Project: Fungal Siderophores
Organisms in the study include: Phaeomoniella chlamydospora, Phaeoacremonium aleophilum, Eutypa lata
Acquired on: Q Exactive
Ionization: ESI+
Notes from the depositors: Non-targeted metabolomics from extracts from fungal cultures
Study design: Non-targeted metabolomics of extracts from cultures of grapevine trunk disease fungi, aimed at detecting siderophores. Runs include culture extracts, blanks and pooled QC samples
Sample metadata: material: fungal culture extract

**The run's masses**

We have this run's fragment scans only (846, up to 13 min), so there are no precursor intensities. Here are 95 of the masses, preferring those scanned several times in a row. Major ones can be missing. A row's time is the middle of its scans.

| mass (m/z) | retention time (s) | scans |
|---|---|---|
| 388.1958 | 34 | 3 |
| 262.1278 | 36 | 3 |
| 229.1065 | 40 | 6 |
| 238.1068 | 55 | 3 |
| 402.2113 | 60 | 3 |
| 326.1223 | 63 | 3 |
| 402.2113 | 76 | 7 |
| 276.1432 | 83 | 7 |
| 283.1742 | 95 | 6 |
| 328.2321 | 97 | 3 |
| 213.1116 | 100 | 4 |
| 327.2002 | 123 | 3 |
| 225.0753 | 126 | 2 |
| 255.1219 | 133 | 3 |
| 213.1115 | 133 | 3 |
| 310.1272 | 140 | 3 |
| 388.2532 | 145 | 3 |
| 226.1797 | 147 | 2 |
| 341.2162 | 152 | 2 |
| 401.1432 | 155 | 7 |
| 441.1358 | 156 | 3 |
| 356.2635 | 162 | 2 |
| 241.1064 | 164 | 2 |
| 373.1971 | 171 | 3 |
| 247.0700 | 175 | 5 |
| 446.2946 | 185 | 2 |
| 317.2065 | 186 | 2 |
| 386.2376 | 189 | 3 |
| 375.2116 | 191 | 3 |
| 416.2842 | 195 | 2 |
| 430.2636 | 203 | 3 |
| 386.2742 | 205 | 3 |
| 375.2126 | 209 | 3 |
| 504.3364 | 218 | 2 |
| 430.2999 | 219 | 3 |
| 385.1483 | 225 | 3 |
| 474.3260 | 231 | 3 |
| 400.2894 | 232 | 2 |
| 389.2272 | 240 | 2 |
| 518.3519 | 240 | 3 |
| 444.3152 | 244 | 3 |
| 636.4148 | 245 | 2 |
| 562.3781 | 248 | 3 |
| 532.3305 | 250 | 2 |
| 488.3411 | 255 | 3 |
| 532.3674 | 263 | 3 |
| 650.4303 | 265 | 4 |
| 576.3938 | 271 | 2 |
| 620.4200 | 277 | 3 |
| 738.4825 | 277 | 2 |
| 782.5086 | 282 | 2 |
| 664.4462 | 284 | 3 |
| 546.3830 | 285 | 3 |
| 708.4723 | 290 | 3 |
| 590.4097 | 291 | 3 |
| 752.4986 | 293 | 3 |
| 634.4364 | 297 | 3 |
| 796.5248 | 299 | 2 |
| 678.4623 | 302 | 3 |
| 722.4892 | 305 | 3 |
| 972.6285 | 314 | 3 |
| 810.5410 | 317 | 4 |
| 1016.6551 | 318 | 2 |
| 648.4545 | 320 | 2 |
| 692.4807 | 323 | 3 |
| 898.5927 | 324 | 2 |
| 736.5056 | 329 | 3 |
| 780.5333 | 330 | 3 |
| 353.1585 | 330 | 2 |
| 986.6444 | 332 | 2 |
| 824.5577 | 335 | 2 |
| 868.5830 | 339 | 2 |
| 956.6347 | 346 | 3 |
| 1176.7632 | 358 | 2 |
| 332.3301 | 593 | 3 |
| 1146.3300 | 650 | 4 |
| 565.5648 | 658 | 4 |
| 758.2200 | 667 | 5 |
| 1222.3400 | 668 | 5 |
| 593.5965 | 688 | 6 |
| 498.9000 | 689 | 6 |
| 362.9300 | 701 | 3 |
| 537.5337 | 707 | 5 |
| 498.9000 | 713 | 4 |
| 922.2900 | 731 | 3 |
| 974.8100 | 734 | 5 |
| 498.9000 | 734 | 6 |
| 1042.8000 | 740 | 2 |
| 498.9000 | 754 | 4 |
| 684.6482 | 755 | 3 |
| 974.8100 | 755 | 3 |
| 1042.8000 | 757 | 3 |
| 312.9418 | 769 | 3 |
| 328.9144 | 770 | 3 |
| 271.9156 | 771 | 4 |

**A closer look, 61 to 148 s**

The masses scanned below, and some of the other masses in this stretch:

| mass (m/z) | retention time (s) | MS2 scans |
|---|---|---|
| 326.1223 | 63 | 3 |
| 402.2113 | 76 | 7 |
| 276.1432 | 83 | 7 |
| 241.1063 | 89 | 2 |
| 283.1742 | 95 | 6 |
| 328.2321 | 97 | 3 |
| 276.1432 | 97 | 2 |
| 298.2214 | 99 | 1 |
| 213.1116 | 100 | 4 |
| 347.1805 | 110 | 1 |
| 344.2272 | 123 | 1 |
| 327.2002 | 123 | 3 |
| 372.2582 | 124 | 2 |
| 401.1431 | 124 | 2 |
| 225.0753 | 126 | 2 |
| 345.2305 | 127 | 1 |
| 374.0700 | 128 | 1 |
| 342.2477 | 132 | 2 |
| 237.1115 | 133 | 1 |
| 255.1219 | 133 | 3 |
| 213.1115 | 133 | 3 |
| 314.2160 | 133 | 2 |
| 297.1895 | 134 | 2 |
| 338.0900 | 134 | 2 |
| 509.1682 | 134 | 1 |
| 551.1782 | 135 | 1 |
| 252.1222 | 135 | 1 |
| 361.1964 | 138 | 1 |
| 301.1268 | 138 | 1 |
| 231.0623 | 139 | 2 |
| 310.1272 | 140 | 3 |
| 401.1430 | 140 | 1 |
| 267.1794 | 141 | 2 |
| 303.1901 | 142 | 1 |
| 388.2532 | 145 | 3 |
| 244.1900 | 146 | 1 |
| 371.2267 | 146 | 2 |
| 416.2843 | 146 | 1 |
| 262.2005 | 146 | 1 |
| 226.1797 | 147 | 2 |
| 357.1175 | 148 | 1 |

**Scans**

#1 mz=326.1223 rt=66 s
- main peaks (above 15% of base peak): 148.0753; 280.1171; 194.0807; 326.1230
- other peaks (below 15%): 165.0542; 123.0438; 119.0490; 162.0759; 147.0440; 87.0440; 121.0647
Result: [M+H]+ of C15H19NO7; a weak lead is O=C(O)CCCC(NC(Cc1ccc(O)cc1)C(=O)O)C(=O)O or something close to it. (p = 0.58). Likely class: Carboxylic acids and derivatives.
Peak formulas, by exact mass: 119.0490 C8H7O+; 123.0438 C7H7O2+; 147.0440 C9H7O2+; 148.0753 C9H10NO+; 162.0759 C6H12NO4+; 165.0542 C9H9O3+; 194.0807 C10H12NO3+; 280.1171 C14H18NO5+ (loss of CH2O2); 326.1230 precursor
Candidates, with the chance of each: O=C(O)CCCC(NC(Cc1ccc(O)cc1)C(=O)O)C(=O)O as [M+H]+ (36%); CC(=O)OC(C)C(NC(Cc1ccc(O)cc1)C(=O)O)C(=O)O as [M+H]+ (4%); N-Fructosyl tyrosine, O=C(O)C(Cc1ccc(O)cc1)NCC1(O)OC(CO)C(O)C1O as [M+H-H2O]+ (3%); something else (57%)

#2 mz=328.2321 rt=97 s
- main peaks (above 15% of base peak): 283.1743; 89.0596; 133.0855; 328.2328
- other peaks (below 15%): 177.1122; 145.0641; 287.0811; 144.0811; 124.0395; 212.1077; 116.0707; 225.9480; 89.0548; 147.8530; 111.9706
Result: Tentatively CCOCCOCCOCCOCCOCCOCCO (C14H30O7, [M+NH4]+). (p = 0.57). Likely class: Organooxygen compounds. A better scan would help confirm this.
Peak formulas, by exact mass: 89.0596 C4H9O2+; 145.0641 C10H9O+; 283.1743 C12H27O7+ (loss of C2H7N); 328.2328 precursor
Candidates for C14H30O7 [M+NH4]+, with the chance of each: CCOCCOCCOCCOCCOCCOCCO (57%); something else (43%)

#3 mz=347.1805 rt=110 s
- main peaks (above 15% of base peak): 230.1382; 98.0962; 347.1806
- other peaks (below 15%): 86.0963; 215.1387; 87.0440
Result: Ion formula probably C15H27N2O7+. (p = 0.61).
Peak formulas, by exact mass: 86.0963 C5H12N+; 87.0440 C4H7O2+; 98.0962 C6H12N+; 215.1387 C10H19N2O3+; 230.1382 C11H20NO4+; 347.1806 precursor

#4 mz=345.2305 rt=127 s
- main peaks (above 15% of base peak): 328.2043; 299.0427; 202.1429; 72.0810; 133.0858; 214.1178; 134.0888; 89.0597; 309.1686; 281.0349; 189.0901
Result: Ion formula C14H34NO8+; adduct and structure open. What was isolated is the M+1 isotope of that ion.

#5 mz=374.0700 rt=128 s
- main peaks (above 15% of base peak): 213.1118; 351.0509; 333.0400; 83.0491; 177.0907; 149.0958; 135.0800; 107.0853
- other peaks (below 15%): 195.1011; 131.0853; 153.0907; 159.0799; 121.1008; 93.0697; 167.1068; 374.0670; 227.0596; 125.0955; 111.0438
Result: By mass alone: 167.1068 C10H15O2+, 153.0907 C9H13O2+, 149.0958 C10H13O+, 135.0800 C9H11O+, 131.0853 C10H11+, 125.0955 C8H13O+, 121.1008 C9H13+, 107.0853 C8H11+, 93.0697 C7H9+, 83.0491 C5H7O+.

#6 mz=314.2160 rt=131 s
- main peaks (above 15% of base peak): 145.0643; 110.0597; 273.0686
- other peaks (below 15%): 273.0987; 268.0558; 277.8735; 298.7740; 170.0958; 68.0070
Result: Ion formula probably C13H32NO7+. Another ion of the same compound would help confirm this. (p = 0.63).
Peak formulas, by exact mass: 145.0643 C10H9O+

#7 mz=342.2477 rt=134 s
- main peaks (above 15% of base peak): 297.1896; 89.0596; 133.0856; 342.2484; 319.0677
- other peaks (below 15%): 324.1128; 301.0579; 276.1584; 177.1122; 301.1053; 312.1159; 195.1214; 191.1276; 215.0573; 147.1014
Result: Ion C15H36NO7+, likely [M+NH4]+ of C15H32O7; structure open. A better scan would help confirm this. (p = 0.75).
Peak formulas, by exact mass: 89.0596 C4H9O2+; 195.1214 C8H19O5+; 297.1896 C13H29O7+ (loss of C2H7N); 342.2484 precursor

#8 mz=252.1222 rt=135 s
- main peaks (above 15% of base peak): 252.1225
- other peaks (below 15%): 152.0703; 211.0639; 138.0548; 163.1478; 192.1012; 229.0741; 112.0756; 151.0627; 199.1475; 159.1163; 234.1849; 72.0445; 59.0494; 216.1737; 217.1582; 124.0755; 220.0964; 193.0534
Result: Ion C13H18NO4+, likely [M+H]+ of C13H17NO4; structure open. (p = 0.81).
Peak formulas, by exact mass: 59.0494 C3H7O+; 72.0445 C3H6NO+; 112.0756 C6H10NO+; 124.0755 C7H10NO+; 138.0548 C7H8NO2+; 151.0627 C8H9NO2+•; 152.0703 C8H10NO2+; 159.1163 C12H15+ (loss of CH3NO4); 192.1012 C11H14NO2+ (loss of C2H4O2); 220.0964 C12H14NO3+ (loss of CH4O); 252.1225 precursor

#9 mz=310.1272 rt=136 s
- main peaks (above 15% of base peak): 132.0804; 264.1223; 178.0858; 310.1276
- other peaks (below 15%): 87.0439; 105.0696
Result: Mass differences fit CH2O2 to 264.1223, C5H8O4 to 178.0858. Tentative formulas, best first: C15H20NO6+, score 0.85. The first would be C15H19NO6 as [M+H]+. If C15H20NO6+: assigned ions: 264.1223 C14H18NO4+, 178.0858 C10H12NO2+, 132.0804 C9H10N+, 87.0439 C4H7O2+.

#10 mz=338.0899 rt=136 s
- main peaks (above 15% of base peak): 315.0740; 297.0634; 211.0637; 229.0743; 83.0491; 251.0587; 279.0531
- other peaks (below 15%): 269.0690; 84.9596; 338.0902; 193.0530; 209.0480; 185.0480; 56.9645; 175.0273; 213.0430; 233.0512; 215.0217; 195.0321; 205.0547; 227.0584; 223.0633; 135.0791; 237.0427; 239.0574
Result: Reads as metal adduct ion. (p = 0.60)

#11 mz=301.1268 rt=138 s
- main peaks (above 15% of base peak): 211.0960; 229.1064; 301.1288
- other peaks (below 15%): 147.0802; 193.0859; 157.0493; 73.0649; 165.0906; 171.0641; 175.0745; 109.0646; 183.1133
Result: By mass alone: 165.0906 C10H13O2+, 157.0493 C7H9O4+, 73.0649 C4H9O+. Tentative formulas, best first: C14H21O7+, score 0.42.

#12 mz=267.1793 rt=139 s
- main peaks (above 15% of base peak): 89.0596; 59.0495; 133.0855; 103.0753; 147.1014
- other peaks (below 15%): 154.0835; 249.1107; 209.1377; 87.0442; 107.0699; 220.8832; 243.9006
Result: Ion C12H27O6+, likely [M+H]+ of C12H26O6; structure open. (p = 0.98). Likely class: Organooxygen compounds.
Peak formulas, by exact mass: 59.0495 C3H7O+; 87.0442 C4H7O2+; 89.0596 C4H9O2+; 103.0753 C5H11O2+; 107.0699 C4H11O3+; 147.1014 C7H15O3+; 209.1377 C9H21O5+ (loss of C3H6O)
Candidates for C12H26O6 [M+H]+, with the chance of each: CC(O)COCCOCCOCCOCC(C)O (8%); CC(CO)OCCOCCOCCOC(C)CO (5%); OCCCOCCOCCOCCOCCCO (5%); CC(CO)OCC(C)OCCOCCOCCO (in silico) (4%); CC(O)COC(C)COCCOCCOCCO (in silico) (3%); something else (75%)

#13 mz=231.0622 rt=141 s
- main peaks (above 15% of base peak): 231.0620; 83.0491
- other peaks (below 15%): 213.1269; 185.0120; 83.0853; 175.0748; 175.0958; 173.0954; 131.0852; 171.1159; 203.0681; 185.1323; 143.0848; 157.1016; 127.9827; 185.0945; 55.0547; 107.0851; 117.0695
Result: Ion C11H12NaO4+, likely [M+Na]+ of C11H12O4; structure open. (p = 0.93). Likely class: Benzopyrans. Another ion of the same compound would help confirm this.
Peak formulas, by exact mass: 83.0491 C5H7O+; 203.0681 C10H12NaO3+ (loss of CO); 231.0620 precursor

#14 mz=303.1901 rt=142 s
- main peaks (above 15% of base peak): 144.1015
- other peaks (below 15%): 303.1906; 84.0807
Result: Ion C14H27N2O5+, likely [M+H]+ of C14H26N2O5; structure open. (p = 0.96). Likely class: Carboxylic acids and derivatives.
Peak formulas, by exact mass: 84.0807 C5H10N+; 144.1015 C7H14NO2+; 303.1906 precursor

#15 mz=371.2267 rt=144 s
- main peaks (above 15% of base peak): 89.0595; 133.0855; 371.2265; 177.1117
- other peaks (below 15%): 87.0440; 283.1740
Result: Ion formula C16H35O9+; adduct and structure open. (p = 0.99). Likely class: Organooxygen compounds.
Peak formulas, by exact mass: 89.0595 C4H9O2+; 371.2265 precursor

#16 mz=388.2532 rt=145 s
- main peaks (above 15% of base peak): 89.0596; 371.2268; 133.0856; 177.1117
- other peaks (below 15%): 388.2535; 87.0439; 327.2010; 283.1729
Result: Octaethylene glycol, OCCOCCOCCOCCOCCOCCOCCOCCO; C16H34O9, [M+NH4]+. No standard was run. (p = 0.92). Likely class: Organooxygen compounds.
Peak formulas, by exact mass: 89.0596 C4H9O2+ (piece *CCOCCO); 371.2268 C16H35O9+ (loss of NH3); 388.2535 precursor
Candidates for C16H34O9 [M+NH4]+, with the chance of each: Octaethylene glycol, OCCOCCOCCOCCOCCOCCOCCOCCO (92%); something else (8%)

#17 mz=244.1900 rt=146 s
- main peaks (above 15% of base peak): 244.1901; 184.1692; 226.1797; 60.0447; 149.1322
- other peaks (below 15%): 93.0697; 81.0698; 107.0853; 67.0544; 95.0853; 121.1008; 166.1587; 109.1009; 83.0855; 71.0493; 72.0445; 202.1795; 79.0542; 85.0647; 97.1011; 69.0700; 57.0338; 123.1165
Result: Ion formula C13H26NO3+; adduct and structure open. (p = 0.99).
Peak formulas, by exact mass: 60.0447 C2H6NO+; 67.0544 C5H7+; 71.0493 C4H7O+; 72.0445 C3H6NO+; 79.0542 C6H7+; 81.0698 C6H9+; 83.0855 C6H11+; 85.0647 C5H9O+; 93.0697 C7H9+; 95.0853 C7H11+; 97.1011 C7H13+; 107.0853 C8H11+; 109.1009 C8H13+; 121.1008 C9H13+; 149.1322 C11H17+; 166.1587 C11H20N+ (loss of C2H6O3); 184.1692 C11H22NO+ (loss of C2H4O2); 202.1795 C11H24NO2+ (loss of C2H2O); 226.1797 C13H24NO2+ (loss of H2O); 244.1901 precursor

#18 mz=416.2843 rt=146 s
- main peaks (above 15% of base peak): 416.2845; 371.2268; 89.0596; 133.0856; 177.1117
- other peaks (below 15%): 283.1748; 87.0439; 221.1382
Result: Ion C18H42NO9+, likely [M+NH4]+ of C18H38O9; structure open. (p = 0.84). Likely class: Organooxygen compounds.
Peak formulas, by exact mass: 89.0596 C4H9O2+; 371.2268 C16H35O9+ (loss of C2H7N); 416.2845 precursor
Candidates for C18H38O9 [M+NH4]+, with the chance of each: 3,6,9,12,15,18,21,24-octaoxahexacosan-1-ol, CCOCCOCCOCCOCCOCCOCCOCCOCCO (41%); something else (59%)

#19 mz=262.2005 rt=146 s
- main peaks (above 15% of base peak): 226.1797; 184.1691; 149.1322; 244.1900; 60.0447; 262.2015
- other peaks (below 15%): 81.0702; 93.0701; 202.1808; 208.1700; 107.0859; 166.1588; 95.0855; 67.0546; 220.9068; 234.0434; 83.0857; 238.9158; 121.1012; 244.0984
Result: Ion C13H28NO4+, likely [M+H]+ of C13H27NO4; structure open. (p = 0.97).
Peak formulas, by exact mass: 60.0447 C2H6NO+; 67.0546 C5H7+; 81.0702 C6H9+; 93.0701 C7H9+; 95.0855 C7H11+; 107.0859 C8H11+; 149.1322 C11H17+; 166.1588 C11H20N+; 184.1691 C11H22NO+ (loss of C2H6O3); 208.1700 C13H22NO+ (loss of 3 H2O); 226.1797 C13H24NO2+ (loss of 2 H2O); 244.1900 C13H26NO3+ (loss of H2O); 262.2015 precursor

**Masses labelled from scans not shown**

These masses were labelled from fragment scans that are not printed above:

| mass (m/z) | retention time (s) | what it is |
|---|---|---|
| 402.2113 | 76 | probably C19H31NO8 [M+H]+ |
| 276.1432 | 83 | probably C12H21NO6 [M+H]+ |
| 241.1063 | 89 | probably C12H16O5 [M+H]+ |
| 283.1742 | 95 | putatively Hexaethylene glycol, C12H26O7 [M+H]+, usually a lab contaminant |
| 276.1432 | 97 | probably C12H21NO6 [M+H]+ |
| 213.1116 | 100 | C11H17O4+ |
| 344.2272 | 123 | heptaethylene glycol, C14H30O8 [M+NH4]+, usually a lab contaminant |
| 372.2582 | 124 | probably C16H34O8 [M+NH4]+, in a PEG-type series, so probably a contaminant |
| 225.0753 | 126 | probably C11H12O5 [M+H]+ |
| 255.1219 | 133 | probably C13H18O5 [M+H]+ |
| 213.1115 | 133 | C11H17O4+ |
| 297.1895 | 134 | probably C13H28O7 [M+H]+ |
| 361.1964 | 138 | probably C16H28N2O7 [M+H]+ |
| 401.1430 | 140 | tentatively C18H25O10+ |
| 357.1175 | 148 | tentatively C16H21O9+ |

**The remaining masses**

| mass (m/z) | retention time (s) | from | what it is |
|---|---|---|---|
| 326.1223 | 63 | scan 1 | tentatively O=C(O)CCCC(NC(Cc1ccc(O)cc1)C(=O)O)C(=O)O or an isomer, C15H19NO7 [M+H]+ |
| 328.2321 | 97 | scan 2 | tentatively CCOCCOCCOCCOCCOCCOCCO, C14H30O7 [M+NH4]+, usually a lab contaminant |
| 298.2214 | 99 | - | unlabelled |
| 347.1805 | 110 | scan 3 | tentatively C15H27N2O7+ |
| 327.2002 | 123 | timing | probably [M+H]+ of the molecule that gives 344.2272 (heptaethylene glycol), usually a lab contaminant |
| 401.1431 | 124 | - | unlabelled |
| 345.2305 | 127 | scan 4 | perhaps an isotope peak of C14H34NO8+ |
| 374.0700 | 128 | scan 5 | unlabelled |
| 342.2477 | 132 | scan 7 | probably C15H32O7 [M+NH4]+, in a PEG-type series, so probably a contaminant |
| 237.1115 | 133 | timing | probably [M+H-H2O]+ of the molecule that gives 255.1219 (C13H18O5) |
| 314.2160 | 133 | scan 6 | tentatively C13H32NO7+, in a PEG-type series, so probably a contaminant |
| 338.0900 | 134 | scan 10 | probably a metal adduct ion |
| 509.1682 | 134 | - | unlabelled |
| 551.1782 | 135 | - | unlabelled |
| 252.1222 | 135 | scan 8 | probably C13H17NO4 [M+H]+ |
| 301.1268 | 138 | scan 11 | unlabelled |
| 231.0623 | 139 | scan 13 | probably C11H12O4 [M+Na]+ |
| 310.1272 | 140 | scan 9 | unlabelled |
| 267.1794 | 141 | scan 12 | probably C12H26O6 [M+H]+, in a PEG-type series, so probably a contaminant |
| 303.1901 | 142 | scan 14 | probably C14H26N2O5 [M+H]+ |
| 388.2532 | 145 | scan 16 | Octaethylene glycol, C16H34O9 [M+NH4]+, usually a lab contaminant |
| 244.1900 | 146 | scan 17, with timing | probably [M+H-H2O]+ of the molecule that gives 262.2005 (C13H27NO4) |
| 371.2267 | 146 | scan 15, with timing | probably [M+H]+ of the molecule that gives 388.2532 (Octaethylene glycol), usually a lab contaminant |
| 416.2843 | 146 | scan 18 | probably C18H38O9 [M+NH4]+, in a PEG-type series, so probably a contaminant |
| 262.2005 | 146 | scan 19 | probably C13H27NO4 [M+H]+ |
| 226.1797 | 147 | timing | probably [M+H-2H2O]+ of the molecule that gives 262.2005 (C13H27NO4) |

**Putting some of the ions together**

- At 123 s, 2 masses probably come from one molecule, heptaethylene glycol (C14H30O8), usually a lab contaminant: 344.2272 [M+NH4]+ and 327.2002 [M+H]+.
- At 133 s, 2 masses probably come from one molecule, C13H18O5: 255.1219 [M+H]+ and 237.1115 [M+H-H2O]+.
- At 145 s, 2 masses probably come from one molecule, Octaethylene glycol (C16H34O9), usually a lab contaminant: 388.2532 [M+NH4]+ and 371.2267 [M+H]+.
- At 146 s, 3 masses probably come from one molecule, C13H27NO4: 262.2005 [M+H]+, 244.1900 [M+H-H2O]+ and 226.1797 [M+H-2H2O]+.